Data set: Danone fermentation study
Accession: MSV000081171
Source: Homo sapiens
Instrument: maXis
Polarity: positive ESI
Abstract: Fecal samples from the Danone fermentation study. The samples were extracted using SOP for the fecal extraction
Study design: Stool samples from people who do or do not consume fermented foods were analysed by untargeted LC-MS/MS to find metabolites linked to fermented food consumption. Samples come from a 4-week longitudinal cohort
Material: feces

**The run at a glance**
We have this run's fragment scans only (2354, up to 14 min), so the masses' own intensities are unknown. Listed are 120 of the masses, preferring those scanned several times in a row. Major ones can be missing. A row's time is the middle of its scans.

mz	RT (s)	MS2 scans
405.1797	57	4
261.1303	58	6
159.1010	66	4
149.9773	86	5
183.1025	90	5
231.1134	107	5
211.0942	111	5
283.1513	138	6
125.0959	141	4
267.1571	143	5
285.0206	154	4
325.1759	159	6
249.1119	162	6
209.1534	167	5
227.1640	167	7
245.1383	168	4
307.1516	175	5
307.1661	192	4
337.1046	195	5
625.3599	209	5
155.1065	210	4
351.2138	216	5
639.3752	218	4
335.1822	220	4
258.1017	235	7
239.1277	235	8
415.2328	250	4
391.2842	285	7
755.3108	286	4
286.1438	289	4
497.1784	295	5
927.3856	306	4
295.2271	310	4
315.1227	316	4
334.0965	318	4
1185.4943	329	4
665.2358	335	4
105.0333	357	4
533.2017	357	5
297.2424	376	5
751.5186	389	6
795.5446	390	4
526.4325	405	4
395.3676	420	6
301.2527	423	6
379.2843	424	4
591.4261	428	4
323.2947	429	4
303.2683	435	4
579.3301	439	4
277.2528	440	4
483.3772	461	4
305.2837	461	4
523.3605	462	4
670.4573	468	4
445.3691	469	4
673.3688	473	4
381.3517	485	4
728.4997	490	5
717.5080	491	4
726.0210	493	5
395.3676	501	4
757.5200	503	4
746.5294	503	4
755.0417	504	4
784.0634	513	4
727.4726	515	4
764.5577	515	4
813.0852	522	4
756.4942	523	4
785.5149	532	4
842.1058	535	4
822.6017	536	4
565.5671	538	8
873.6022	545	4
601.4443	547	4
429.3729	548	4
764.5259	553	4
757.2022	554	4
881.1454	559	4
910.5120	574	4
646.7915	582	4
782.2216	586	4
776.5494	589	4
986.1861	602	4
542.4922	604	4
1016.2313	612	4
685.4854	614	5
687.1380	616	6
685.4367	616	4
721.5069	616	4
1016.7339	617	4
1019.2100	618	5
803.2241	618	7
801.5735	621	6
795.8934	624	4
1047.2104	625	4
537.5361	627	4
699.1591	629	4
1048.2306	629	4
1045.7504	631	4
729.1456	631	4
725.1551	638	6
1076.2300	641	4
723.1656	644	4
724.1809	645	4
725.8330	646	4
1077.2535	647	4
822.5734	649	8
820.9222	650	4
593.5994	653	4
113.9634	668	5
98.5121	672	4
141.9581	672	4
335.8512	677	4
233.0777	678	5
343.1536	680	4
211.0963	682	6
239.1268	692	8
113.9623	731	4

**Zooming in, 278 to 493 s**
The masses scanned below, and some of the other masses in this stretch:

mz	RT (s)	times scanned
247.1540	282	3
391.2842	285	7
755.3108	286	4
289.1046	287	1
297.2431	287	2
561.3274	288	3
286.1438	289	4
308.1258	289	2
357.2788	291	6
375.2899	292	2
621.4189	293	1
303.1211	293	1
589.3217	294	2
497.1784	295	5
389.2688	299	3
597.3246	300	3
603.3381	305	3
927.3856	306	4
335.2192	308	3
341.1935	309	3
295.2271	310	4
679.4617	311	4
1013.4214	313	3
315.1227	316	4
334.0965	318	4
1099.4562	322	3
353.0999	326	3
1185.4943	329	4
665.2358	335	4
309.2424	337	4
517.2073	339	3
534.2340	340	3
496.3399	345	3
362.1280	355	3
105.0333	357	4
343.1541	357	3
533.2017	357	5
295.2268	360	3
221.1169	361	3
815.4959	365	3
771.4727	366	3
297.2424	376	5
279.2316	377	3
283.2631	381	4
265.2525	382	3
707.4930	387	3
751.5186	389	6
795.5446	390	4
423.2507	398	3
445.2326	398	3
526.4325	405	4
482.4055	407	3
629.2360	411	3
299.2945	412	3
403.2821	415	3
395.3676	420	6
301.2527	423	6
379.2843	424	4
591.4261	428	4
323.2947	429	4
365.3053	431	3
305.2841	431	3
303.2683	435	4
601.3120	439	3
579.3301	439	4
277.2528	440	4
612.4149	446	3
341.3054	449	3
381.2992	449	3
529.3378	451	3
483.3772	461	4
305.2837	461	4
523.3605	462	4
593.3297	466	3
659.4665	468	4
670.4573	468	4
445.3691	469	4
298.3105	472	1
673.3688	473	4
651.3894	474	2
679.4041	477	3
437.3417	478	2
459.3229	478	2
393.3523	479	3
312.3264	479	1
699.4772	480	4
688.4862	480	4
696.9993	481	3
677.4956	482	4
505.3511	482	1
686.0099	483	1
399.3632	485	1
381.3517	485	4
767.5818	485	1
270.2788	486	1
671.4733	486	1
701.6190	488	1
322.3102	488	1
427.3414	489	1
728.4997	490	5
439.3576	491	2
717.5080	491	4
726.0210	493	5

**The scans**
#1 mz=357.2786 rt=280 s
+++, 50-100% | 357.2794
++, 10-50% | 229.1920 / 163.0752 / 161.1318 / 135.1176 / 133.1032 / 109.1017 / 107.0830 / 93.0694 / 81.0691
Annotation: The ion is C24H37O2+.

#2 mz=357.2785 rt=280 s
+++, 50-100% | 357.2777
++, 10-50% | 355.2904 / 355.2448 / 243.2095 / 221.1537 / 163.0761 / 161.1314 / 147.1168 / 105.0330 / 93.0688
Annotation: Ion formula probably C24H37O2+.

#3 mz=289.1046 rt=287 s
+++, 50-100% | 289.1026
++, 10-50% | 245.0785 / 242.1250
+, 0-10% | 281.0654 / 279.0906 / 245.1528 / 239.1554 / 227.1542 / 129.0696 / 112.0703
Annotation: Ion formula probably C14H18NaO5+.

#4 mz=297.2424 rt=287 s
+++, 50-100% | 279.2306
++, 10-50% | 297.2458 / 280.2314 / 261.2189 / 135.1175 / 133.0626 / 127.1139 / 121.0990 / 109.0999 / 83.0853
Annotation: The ion is C18H33O3+.

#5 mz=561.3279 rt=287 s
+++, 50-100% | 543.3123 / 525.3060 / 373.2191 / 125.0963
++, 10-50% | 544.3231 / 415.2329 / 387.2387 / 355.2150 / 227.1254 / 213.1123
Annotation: The ion is C28H49O11+. A better scan would help confirm this.

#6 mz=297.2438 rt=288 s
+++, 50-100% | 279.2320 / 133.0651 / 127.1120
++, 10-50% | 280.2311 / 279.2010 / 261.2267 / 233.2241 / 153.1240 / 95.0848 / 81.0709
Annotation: Precursor loses H2O to 279.2320. Low-mass fragments fit 127.1120 C8H15O+.

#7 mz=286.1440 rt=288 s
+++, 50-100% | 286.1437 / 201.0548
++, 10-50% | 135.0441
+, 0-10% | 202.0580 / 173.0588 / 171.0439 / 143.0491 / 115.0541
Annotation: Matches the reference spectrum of Piperine. Formula C17H19NO3, ion [M+H]+, structure O=C(C=CC=Cc1ccc2c(c1)OCO2)N1CCCCC1. (Alkaloids and derivatives).
Peaks: m/z 286.1437 precursor; m/z 201.0548 C12H9O3+ from *C(=O)C=CC=Cc1ccc2c(c1)OCO2; m/z 173.0588 C11H9O2+ from *C=CC=Cc1ccc2c(c1)OCO2; m/z 171.0439 C11H7O2+; m/z 143.0491 C10H7O+; m/z 135.0441 C8H7O2+; m/z 115.0541 C9H7+

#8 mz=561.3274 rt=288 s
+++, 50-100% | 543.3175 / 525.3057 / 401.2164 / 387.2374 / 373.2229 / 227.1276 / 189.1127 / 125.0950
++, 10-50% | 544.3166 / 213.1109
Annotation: Ion formula probably C28H49O11+.
Peaks: m/z 525.3057 C28H45O9+ loss of 2 H2O; m/z 401.2164 C20H33O8+; m/z 387.2374 C20H35O7+; m/z 227.1276 C12H19O4+; m/z 213.1109 C11H17O4+; m/z 189.1127 C9H17O4+; m/z 125.0950 C8H13O+

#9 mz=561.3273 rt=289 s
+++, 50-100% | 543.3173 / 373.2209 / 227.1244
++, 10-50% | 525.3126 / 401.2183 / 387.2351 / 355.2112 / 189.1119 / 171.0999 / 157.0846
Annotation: Ion formula probably C28H49O11+. A better scan would help confirm this.

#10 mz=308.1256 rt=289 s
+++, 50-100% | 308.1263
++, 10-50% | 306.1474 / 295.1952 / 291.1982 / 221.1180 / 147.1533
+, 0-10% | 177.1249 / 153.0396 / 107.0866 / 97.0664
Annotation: Comes out with scan 7, and the two masses fit one molecule, C17H19NO3, as [M+H]+ there and [M+Na]+ here. So this ion is probably C17H19NNaO3+.

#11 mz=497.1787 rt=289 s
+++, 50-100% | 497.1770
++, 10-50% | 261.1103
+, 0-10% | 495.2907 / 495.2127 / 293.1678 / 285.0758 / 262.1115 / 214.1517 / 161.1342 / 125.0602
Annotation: Ion formula probably C25H30NaO9+. A better scan would help confirm this.

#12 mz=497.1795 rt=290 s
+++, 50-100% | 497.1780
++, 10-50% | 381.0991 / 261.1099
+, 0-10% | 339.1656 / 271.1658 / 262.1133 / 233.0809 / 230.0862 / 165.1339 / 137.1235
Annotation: Ion formula probably C25H30NaO9+. A better scan would help confirm this.

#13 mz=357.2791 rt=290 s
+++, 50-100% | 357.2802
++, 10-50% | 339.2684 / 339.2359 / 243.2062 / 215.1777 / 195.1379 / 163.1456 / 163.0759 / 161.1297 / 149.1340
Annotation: The ion is C24H37O2+.

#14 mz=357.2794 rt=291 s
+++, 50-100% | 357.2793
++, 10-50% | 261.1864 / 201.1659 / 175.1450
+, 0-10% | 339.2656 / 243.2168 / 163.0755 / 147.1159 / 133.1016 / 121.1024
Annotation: Ion formula probably C24H37O2+.

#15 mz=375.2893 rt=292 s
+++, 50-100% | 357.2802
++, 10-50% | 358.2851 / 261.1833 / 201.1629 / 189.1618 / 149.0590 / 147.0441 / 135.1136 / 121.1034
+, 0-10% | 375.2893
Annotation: C24H39O3+; most likely C24H38O3 as [M+H]+. No structure assigned.

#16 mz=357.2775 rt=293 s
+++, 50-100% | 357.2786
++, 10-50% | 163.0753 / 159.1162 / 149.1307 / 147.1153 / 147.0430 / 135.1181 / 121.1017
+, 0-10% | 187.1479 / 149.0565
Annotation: The ion is C24H37O2+. A better scan would help confirm this.

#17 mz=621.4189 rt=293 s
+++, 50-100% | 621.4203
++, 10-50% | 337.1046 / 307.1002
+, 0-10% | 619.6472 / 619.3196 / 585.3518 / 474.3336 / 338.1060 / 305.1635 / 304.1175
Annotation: The ion is C30H62NaO11+. This ion alone may not settle the call.

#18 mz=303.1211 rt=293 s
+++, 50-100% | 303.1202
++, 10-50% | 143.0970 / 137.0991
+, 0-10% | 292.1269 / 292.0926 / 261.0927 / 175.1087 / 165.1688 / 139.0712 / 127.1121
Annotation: Ion formula probably C15H20NaO5+. A better scan would help confirm this.

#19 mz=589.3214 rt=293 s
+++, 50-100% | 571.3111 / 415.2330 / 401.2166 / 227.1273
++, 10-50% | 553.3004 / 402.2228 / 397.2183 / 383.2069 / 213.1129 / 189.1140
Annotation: Ion formula probably C29H49O12+.
Peaks: m/z 571.3111 C29H47O11+ loss of H2O; m/z 553.3004 C29H45O10+ loss of 2 H2O; m/z 415.2330 C21H35O8+; m/z 401.2166 C20H33O8+; m/z 227.1273 C12H19O4+

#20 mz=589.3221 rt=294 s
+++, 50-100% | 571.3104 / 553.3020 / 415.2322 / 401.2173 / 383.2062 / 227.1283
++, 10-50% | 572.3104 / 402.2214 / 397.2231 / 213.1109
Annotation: Ion formula probably C29H49O12+.
Peaks: m/z 571.3104 C29H47O11+ loss of H2O; m/z 415.2322 C21H35O8+; m/z 401.2173 C20H33O8+; m/z 383.2062 C20H31O7+; m/z 227.1283 C12H19O4+; m/z 213.1109 C11H17O4+

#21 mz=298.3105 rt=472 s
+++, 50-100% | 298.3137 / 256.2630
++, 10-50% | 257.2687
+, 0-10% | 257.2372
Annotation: Precursor loses C3H6 to 256.2630. Candidate ion formulas, none certain: C19H40NO+ 0.34.

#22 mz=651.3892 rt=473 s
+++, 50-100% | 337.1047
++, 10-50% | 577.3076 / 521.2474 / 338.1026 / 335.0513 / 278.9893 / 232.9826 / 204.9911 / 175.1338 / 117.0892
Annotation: Ion formula probably C39H55O8+. A better scan would help confirm this.

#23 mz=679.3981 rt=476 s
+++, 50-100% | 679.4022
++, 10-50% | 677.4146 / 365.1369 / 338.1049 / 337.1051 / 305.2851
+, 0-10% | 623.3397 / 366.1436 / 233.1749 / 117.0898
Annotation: Unknown.

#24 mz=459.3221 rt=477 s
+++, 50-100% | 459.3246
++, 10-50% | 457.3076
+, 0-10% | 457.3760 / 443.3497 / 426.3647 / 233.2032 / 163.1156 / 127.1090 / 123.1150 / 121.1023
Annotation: Ion formula probably C30H44NaO2+. This ion alone may not settle the call.

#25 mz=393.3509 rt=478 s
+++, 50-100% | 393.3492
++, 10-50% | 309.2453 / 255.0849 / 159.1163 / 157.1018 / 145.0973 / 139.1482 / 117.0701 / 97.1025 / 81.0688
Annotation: Ion formula probably C29H45+. A better scan would help confirm this.

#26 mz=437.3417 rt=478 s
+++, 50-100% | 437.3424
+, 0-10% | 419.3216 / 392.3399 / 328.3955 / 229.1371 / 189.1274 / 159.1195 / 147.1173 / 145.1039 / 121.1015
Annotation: Ion formula probably C30H45O2+. A better scan would help confirm this.

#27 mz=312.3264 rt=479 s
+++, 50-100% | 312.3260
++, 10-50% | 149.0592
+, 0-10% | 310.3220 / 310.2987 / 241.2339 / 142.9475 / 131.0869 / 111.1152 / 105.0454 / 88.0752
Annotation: The ion is C20H42NO+. A better scan would help confirm this.

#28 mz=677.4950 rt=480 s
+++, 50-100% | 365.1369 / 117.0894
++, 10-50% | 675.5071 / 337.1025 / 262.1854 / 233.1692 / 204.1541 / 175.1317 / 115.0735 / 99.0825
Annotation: No confident match or formula.

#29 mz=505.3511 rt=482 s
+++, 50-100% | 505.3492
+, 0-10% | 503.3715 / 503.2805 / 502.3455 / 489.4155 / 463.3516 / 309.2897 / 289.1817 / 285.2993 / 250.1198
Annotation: Ion formula probably C28H50NaO6+. A better scan would help confirm this.

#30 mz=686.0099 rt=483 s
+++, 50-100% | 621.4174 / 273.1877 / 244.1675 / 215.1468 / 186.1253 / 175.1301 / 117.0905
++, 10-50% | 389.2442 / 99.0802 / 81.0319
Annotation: Low-mass fragments fit 117.0905 C6H13O2+, 99.0802 C6H11O+.

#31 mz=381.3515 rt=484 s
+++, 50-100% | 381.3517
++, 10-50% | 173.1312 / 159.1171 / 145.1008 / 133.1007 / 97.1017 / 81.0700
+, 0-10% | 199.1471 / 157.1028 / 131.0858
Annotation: Ion formula probably C28H45+.
Peaks: m/z 381.3517 precursor; m/z 199.1471 C15H19+; m/z 173.1312 C13H17+; m/z 159.1171 C12H15+; m/z 145.1008 C11H13+; m/z 133.1007 C10H13+; m/z 131.0858 C10H11+; m/z 97.1017 C7H13+; m/z 81.0700 C6H9+

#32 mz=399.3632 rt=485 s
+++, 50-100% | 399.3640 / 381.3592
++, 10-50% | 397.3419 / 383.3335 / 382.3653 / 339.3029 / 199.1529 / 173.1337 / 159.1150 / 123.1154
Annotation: No annotation.

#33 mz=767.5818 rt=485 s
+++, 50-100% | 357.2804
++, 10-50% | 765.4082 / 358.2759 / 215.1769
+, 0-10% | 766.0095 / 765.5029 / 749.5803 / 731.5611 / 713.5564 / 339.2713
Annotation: C48H79O7+; most likely C48H78O7 as [M+H]+. No structure assigned.

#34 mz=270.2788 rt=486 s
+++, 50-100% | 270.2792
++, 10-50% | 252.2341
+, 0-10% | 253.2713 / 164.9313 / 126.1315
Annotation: Ion formula probably C17H36NO+. A better scan would help confirm this.

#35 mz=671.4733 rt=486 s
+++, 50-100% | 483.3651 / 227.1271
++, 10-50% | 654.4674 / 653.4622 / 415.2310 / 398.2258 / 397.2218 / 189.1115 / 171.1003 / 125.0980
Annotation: Ion formula probably C37H67O10+.
Peaks: m/z 653.4622 C37H65O9+ loss of H2O; m/z 415.2310 C21H35O8+; m/z 397.2218 C21H33O7+; m/z 227.1271 C12H19O4+; m/z 189.1115 C9H17O4+; m/z 171.1003 C9H15O3+

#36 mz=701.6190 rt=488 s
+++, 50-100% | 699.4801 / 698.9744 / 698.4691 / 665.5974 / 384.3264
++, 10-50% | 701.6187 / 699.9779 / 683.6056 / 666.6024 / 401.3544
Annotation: Ion formula probably C44H81N2O4+. Some main peaks are unassigned, so the spectrum may be mixed.

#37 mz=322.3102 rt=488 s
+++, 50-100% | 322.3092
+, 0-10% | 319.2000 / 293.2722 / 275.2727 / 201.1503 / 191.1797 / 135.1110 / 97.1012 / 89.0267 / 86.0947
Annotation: Ion formula probably C21H40NO+. A better scan would help confirm this.

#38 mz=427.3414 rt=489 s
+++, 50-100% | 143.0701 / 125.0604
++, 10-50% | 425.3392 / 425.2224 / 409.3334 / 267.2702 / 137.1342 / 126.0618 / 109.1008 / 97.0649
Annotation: Ion formula probably C25H47O5+.
Peaks: m/z 143.0701 C7H11O3+; m/z 125.0604 C7H9O2+; m/z 109.1008 C8H13+; m/z 97.0649 C6H9O+

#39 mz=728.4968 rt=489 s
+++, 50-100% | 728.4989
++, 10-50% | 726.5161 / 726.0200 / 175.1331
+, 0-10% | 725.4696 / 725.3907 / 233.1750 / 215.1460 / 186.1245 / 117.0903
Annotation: Low-mass fragments fit 117.0903 C6H13O2+.

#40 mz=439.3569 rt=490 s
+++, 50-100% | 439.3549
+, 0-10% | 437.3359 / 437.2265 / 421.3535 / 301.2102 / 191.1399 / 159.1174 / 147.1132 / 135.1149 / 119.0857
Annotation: Ion formula probably C30H47O2+.

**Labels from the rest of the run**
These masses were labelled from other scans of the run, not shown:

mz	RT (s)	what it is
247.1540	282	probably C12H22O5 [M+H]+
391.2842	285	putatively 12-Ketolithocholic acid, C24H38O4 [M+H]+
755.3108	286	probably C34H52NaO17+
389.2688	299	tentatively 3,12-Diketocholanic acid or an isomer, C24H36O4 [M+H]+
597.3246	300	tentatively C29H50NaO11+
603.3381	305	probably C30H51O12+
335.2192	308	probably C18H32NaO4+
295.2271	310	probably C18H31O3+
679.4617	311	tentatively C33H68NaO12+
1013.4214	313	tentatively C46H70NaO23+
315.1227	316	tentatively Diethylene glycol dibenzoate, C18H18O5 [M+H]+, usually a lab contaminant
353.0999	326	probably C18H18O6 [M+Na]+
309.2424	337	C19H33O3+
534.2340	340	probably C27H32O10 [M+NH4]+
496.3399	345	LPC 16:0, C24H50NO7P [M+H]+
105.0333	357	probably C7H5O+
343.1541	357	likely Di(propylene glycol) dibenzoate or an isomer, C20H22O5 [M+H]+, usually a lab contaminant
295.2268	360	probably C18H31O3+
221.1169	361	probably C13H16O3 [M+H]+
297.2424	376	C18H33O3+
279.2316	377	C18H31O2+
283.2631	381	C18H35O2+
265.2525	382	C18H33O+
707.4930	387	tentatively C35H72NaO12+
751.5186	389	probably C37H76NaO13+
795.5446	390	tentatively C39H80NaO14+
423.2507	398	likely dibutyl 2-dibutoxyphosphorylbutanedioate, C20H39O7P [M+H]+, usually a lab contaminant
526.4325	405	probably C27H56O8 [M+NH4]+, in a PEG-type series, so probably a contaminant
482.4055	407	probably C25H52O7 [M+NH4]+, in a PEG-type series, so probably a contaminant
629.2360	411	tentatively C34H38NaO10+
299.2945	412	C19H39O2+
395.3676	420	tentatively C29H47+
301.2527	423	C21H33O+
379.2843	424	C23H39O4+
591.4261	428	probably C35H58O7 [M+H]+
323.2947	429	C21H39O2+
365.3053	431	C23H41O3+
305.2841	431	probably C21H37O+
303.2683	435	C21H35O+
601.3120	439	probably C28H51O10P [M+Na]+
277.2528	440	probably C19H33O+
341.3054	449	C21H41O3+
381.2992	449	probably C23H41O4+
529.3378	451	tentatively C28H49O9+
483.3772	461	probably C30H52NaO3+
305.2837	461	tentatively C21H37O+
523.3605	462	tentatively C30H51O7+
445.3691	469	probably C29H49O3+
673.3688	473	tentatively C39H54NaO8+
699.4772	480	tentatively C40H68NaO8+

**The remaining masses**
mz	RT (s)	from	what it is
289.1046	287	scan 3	tentatively C14H18NaO5+
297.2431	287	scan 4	probably C18H33O3+
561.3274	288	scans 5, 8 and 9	probably C28H49O11+
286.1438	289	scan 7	putatively Piperine, C17H19NO3 [M+H]+
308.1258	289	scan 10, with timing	probably [M+Na]+ of the molecule that gives 286.1438 (putatively Piperine)
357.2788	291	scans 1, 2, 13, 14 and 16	probably C24H37O2+
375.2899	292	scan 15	probably C24H38O3 [M+H]+
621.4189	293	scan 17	probably C30H62NaO11+
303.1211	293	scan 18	tentatively C15H20NaO5+
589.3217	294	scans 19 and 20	tentatively C29H49O12+
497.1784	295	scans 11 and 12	tentatively C25H30NaO9+
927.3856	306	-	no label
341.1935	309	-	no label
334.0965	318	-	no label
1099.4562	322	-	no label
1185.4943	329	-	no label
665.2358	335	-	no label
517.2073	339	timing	probably [M+H]+ of the molecule that gives 534.2340 (C27H32O10)
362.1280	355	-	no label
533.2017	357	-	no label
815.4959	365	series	likely an ethoxylated polymer, one of a series with steps of C2H4O
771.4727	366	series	likely an ethoxylated polymer, one of a series with steps of C2H4O
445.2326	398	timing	probably [M+Na]+ of the molecule that gives 423.2507 (likely dibutyl 2-dibutoxyphosphorylbutanedioate), usually a lab contaminant
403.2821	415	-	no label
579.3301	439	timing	probably [M+H]+ of the molecule that gives 601.3120 (C28H51O10P)
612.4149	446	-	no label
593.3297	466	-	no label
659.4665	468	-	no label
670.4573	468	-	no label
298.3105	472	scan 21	no label
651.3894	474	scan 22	tentatively C39H55O8+
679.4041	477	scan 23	no label
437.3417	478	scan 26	tentatively C30H45O2+
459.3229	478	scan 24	tentatively C30H44NaO2+
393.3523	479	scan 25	tentatively C29H45+
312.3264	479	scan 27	probably C20H42NO+
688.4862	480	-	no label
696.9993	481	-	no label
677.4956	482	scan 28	no label
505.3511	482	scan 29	tentatively C28H50NaO6+
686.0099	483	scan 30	no label
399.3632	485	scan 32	no label
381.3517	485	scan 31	tentatively C28H45+
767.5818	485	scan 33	probably C48H78O7 [M+H]+
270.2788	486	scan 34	tentatively C17H36NO+
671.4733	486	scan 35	tentatively C37H67O10+
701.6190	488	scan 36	tentatively C44H81N2O4+ (the spectrum may be mixed)
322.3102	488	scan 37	tentatively C21H40NO+
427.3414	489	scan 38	tentatively C25H47O5+
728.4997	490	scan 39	no label
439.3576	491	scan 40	tentatively C30H47O2+
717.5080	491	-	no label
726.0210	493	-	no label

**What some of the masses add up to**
- At 289 s, 2 masses probably come from one molecule, putatively Piperine (C17H19NO3): 286.1438 [M+H]+ and 308.1258 [M+Na]+.
- At 340 s, 2 masses probably come from one molecule, C27H32O10: 534.2340 [M+NH4]+ and 517.2073 [M+H]+.
- At 398 s, 2 masses probably come from one molecule, likely dibutyl 2-dibutoxyphosphorylbutanedioate (C20H39O7P), usually a lab contaminant: 423.2507 [M+H]+ and 445.2326 [M+Na]+.
- At 439 s, 2 masses probably come from one molecule, C28H51O10P: 601.3120 [M+Na]+ and 579.3301 [M+H]+.